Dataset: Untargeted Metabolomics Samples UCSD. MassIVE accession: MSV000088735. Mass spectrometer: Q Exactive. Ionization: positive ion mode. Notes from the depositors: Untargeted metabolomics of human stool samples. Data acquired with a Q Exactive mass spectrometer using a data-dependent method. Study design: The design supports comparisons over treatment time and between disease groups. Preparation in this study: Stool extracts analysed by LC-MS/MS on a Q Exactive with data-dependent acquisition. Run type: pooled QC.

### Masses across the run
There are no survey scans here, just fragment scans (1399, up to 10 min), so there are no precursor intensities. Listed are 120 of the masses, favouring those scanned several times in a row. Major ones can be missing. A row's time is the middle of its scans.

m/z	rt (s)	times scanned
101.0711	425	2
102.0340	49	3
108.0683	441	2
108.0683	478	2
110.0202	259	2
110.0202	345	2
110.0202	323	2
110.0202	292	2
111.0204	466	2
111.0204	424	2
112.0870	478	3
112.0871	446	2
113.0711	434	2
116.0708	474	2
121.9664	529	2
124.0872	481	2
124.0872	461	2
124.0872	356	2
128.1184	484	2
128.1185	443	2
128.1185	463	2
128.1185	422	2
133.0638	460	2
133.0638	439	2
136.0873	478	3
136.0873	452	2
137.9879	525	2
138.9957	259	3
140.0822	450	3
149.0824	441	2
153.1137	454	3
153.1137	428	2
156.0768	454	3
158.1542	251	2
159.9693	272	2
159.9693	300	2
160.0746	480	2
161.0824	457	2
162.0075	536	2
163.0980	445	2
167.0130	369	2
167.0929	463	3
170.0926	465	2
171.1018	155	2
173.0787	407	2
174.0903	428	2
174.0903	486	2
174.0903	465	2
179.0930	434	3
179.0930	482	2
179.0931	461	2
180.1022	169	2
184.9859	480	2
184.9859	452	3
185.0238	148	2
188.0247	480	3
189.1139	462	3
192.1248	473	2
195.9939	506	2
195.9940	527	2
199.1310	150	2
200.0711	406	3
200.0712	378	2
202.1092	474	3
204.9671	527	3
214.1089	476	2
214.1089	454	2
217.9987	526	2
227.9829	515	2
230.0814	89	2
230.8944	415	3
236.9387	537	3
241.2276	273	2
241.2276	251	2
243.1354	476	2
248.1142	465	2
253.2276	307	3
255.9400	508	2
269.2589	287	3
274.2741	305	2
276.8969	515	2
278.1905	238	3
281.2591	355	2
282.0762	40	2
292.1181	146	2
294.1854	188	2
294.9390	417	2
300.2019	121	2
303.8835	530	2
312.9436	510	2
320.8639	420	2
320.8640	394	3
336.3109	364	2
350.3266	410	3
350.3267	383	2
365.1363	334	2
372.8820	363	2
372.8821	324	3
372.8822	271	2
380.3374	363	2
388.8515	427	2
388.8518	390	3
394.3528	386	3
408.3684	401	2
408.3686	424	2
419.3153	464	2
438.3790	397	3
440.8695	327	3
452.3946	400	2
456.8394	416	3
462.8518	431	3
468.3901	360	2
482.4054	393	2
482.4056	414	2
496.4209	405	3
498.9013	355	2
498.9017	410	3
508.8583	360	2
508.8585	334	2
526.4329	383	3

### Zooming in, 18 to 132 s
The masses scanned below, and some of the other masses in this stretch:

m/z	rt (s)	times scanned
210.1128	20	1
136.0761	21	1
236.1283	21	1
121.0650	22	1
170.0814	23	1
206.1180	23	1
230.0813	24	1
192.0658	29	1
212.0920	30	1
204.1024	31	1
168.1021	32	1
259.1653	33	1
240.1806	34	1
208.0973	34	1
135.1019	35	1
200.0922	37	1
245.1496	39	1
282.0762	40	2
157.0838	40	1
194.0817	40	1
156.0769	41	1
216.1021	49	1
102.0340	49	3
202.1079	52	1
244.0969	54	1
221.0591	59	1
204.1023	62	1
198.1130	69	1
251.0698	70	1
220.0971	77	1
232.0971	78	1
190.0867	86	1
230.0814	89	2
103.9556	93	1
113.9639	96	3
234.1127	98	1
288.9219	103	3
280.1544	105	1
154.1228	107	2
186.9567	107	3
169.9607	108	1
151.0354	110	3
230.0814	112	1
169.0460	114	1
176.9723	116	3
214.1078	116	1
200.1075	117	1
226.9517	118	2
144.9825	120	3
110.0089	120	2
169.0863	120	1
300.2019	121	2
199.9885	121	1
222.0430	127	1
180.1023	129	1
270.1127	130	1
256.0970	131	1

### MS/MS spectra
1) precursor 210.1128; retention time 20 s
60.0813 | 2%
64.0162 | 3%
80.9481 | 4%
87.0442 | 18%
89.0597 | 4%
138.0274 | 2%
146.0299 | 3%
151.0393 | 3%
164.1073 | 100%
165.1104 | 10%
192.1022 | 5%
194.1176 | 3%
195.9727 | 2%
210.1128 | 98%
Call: Ion C11H16NO3+, likely [M+H]+ of C11H15NO3; structure open. Confidence 0.88.
Peaks:
- 210.1128 C11H16NO3+ precursor
- 192.1022 C11H14NO2+ loss of H2O
- 164.1073 C10H14NO+ loss of CH2O2
- 87.0442 C4H7O2+

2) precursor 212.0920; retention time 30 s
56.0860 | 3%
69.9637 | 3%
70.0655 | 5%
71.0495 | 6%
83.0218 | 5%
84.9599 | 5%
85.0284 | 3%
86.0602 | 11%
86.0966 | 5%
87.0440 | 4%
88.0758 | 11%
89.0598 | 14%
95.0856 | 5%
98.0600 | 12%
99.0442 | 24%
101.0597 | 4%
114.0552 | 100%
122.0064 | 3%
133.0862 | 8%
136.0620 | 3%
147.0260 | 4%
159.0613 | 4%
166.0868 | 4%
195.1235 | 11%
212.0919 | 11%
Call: Ion formula C10H14NO4+; adduct and structure open. Confidence 0.99.
Peaks:
- 212.0919 C10H14NO4+ precursor
- 114.0552 C5H8NO2+ loss of C5H6O2
- 101.0597 C5H9O2+
- 99.0442 C5H7O2+
- 98.0600 C5H8NO+
- 95.0856 C7H11+
- 89.0598 C4H9O2+
- 88.0758 C4H10NO+
- 86.0602 C4H8NO+
- 71.0495 C4H7O+
- 70.0655 C4H8N+

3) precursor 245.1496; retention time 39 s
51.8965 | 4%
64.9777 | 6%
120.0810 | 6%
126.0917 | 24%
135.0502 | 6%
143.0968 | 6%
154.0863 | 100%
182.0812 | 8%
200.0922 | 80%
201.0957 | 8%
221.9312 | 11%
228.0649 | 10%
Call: Ion formula C11H21N2O4+; adduct and structure open. Confidence 0.99.
Peaks:
- 200.0922 C9H14NO4+ loss of C2H7N
- 182.0812 C9H12NO3+
- 154.0863 C8H12NO2+ loss of C3H9NO2
- 126.0917 C7H12NO+
- 120.0810 C8H10N+

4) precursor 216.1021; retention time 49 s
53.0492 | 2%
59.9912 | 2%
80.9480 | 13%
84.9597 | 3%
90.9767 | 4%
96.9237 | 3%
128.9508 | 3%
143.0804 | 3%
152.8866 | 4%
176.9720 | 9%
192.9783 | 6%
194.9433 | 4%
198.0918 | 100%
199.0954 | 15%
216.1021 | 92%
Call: Ion C13H14NO2+, likely [M+H]+ of C13H13NO2; structure open. Confidence 0.93.
Peaks:
- 216.1021 C13H14NO2+ precursor
- 198.0918 C13H12NO+ loss of H2O

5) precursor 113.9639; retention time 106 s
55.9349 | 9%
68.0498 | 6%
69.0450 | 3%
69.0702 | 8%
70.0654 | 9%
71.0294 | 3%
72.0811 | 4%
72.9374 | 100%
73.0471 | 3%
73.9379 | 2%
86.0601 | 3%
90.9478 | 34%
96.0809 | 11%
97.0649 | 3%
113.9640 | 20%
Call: Likely iron adduct ion: FeC2H4NO+. Confidence 0.97.

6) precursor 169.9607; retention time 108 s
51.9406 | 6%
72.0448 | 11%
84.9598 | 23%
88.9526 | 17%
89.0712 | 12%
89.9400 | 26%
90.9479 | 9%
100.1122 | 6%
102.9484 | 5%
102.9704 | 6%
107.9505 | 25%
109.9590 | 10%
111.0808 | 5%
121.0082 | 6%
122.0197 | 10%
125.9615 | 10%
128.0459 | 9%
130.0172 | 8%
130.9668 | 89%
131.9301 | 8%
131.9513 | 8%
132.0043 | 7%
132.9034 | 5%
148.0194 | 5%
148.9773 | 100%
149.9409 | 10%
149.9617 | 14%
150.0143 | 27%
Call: Reads as inorganic or metal-containing ion. Confidence 0.80.

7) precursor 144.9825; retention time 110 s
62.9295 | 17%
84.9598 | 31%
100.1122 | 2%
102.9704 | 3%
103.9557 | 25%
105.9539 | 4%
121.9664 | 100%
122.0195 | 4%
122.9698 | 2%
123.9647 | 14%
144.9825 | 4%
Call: Reads as inorganic or metal-containing ion. Confidence 0.80.

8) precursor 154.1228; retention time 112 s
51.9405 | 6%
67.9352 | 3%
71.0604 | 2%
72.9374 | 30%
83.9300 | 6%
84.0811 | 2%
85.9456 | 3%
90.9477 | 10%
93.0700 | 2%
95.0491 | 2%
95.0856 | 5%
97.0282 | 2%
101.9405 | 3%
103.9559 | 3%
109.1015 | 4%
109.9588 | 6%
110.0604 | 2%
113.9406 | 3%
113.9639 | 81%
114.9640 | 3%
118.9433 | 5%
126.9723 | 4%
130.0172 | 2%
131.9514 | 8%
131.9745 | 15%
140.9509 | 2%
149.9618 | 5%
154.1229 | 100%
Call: Reads as inorganic or metal-containing ion. Confidence 0.80.

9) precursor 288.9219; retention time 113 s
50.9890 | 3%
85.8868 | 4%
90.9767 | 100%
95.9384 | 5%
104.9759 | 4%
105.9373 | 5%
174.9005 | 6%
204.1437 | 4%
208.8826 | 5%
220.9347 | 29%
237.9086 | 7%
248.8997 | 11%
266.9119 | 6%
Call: Reads as inorganic or metal-containing ion. Confidence 0.80.

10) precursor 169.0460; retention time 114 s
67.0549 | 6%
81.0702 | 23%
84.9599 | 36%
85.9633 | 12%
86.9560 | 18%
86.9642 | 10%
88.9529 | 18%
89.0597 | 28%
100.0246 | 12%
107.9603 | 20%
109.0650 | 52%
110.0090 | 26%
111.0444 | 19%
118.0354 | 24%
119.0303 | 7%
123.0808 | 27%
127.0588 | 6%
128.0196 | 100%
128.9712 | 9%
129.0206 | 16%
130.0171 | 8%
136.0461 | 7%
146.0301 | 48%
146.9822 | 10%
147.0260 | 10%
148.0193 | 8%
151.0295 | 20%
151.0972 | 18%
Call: No confident formula. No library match.

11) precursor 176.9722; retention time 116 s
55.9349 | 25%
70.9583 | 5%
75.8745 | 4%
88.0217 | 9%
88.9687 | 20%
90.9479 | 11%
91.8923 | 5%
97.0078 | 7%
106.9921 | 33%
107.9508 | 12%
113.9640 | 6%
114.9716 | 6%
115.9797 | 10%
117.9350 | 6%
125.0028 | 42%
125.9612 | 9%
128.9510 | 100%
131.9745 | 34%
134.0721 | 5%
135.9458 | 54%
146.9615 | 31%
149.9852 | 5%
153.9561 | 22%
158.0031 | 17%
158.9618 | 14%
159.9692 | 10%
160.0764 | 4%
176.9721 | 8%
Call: Reads as inorganic or metal-containing ion. Confidence 0.80.

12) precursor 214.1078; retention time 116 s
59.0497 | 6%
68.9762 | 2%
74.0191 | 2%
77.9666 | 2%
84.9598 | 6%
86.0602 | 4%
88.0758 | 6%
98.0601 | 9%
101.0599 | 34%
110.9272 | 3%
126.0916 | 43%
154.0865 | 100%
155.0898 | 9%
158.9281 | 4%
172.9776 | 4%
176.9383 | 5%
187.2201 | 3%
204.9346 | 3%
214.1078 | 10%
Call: Ion C10H16NO4+, likely [M+H]+ of C10H15NO4; structure open. Confidence 0.92.
Peaks:
- 214.1078 C10H16NO4+ precursor
- 154.0865 C8H12NO2+ loss of C2H4O2
- 126.0916 C7H12NO+ loss of C3H4O3
- 101.0599 C5H9O2+
- 98.0601 C5H8NO+
- 88.0758 C4H10NO+
- 59.0497 C3H7O+

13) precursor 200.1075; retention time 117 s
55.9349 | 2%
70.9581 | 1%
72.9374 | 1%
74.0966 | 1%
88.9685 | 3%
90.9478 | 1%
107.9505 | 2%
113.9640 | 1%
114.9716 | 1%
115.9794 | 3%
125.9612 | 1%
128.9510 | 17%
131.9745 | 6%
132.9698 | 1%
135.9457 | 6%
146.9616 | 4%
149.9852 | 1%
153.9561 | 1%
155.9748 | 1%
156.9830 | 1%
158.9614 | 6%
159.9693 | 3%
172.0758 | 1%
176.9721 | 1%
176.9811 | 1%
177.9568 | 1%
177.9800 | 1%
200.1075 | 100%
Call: Reads as inorganic or metal-containing ion. Confidence 0.80.

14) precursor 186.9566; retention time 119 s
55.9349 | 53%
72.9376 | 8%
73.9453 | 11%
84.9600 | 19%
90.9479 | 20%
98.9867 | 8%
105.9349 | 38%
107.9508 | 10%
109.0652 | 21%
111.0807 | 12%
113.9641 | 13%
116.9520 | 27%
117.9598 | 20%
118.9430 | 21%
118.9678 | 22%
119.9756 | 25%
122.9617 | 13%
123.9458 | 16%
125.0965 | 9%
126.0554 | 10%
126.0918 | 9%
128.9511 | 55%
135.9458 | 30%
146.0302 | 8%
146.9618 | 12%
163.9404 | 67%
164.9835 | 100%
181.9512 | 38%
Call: Reads as inorganic or metal-containing ion. Confidence 0.80.

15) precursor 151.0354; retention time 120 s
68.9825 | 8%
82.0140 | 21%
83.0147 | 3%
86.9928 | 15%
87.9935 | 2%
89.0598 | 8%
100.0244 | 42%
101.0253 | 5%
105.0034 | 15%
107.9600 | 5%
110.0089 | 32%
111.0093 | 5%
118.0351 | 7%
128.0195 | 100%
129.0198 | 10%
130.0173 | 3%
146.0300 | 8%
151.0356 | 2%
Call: Likely magnesium adduct ion: MgC5H7N2O2+. Confidence 0.79.

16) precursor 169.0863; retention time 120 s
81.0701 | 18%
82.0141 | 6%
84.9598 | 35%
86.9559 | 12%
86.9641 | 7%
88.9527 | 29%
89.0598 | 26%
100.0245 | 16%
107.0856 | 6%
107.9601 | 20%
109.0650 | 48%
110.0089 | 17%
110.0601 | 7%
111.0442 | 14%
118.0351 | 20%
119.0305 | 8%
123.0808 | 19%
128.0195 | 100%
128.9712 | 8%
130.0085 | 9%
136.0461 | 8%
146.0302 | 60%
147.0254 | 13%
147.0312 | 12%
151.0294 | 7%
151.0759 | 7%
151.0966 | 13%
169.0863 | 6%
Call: Ion C9H13O3+, likely [M+H]+ of C9H12O3; structure open. Much of the strong signal is not assigned to this ion.

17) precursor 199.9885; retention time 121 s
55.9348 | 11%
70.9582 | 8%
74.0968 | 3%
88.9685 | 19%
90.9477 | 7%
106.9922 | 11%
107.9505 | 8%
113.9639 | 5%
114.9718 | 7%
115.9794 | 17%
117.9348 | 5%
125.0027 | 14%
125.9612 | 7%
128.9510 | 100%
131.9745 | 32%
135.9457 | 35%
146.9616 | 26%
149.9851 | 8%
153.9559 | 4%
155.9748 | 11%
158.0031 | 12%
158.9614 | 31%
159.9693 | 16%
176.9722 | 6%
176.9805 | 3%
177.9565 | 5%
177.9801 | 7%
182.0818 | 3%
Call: Reads as inorganic or metal-containing ion. Confidence 0.80.

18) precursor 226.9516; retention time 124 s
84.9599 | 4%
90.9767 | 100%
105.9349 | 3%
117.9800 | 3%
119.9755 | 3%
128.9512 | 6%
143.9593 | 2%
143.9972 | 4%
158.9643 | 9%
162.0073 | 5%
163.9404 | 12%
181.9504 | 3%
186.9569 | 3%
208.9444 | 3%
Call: Reads as salt cluster ion. Confidence 0.80.

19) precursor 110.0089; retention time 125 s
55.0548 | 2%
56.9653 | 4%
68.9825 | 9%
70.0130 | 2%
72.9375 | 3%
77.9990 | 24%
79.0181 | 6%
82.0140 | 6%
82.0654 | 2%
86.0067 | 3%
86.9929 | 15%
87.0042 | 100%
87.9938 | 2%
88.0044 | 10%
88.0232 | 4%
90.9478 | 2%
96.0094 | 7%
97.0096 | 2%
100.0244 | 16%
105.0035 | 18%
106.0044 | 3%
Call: Likely magnesium adduct ion: MgC3H4NO2+. Confidence 0.94.

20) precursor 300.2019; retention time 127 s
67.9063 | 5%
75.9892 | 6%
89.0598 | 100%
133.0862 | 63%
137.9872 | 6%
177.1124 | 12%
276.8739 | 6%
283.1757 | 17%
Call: [M+NH4]+ of C12H26O7; best candidate, uncertain: Hexaethylene glycol, OCCOCCOCCOCCOCCOCCO. Confidence 0.67. Likely class: Organooxygen compounds.
Peaks:
- 283.1757 C12H27O7+ loss of NH3
- 133.0862 C6H13O3+
- 89.0598 C4H9O2+
Candidates for C12H26O7 [M+NH4]+, with the chance of each:
- Hexaethylene glycol, OCCOCCOCCOCCOCCOCCO 0.67
- none of these 0.33

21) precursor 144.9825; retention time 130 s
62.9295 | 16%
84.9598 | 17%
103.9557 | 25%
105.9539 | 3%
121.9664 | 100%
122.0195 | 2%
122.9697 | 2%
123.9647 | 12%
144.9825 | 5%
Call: Reads as inorganic or metal-containing ion. Confidence 0.80.

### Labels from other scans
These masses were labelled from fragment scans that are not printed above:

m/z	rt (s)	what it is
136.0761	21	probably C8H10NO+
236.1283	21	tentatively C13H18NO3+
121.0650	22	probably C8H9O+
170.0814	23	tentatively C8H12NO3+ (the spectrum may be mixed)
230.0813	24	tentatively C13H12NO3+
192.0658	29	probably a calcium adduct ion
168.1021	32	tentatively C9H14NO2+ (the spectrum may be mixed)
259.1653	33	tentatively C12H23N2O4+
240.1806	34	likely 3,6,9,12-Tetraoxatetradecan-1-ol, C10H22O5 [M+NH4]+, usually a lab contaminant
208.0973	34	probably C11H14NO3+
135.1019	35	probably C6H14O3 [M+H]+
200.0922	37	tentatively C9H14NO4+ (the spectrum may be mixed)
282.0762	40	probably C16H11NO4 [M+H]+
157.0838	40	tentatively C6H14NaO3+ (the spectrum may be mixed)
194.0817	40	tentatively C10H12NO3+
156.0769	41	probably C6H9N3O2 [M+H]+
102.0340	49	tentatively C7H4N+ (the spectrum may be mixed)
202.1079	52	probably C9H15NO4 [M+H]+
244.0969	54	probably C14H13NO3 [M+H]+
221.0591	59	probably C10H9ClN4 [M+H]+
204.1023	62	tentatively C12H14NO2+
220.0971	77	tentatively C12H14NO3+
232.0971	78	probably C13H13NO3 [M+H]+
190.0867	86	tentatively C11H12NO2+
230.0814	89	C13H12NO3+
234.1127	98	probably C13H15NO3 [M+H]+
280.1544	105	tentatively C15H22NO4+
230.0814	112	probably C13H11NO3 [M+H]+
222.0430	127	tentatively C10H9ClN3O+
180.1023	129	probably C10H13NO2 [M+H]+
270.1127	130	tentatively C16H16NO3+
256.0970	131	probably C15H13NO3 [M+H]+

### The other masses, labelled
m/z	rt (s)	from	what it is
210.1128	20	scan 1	probably C11H15NO3 [M+H]+
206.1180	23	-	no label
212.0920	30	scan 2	C10H14NO4+
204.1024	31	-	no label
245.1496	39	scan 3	C11H21N2O4+
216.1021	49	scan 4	probably C13H13NO2 [M+H]+
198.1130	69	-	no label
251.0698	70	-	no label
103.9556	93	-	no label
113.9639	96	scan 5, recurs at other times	probably an iron adduct ion (perhaps background, or a peak's tail)
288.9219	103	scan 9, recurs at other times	probably an inorganic or metal-containing ion (perhaps background, or a peak's tail)
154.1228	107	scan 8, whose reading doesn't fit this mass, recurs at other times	no label (perhaps background, or a peak's tail)
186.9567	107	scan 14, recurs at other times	probably an inorganic or metal-containing ion (perhaps background, or a peak's tail)
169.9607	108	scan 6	probably an inorganic or metal-containing ion
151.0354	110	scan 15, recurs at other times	probably a magnesium adduct ion (perhaps background, or a peak's tail)
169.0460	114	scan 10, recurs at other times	no label (perhaps background, or a peak's tail)
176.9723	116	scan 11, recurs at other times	probably an inorganic or metal-containing ion (perhaps background, or a peak's tail)
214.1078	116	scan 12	probably C10H15NO4 [M+H]+
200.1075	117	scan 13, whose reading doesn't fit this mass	no label
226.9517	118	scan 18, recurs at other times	probably a salt cluster ion (perhaps background, or a peak's tail)
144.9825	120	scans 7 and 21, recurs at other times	probably an inorganic or metal-containing ion (perhaps background, or a peak's tail)
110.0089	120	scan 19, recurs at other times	probably a magnesium adduct ion (perhaps background, or a peak's tail)
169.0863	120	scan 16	probably C9H12O3 [M+H]+ (the spectrum may be mixed)
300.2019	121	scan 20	tentatively Hexaethylene glycol, C12H26O7 [M+NH4]+, usually a lab contaminant
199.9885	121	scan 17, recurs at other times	probably an inorganic or metal-containing ion (perhaps background, or a peak's tail)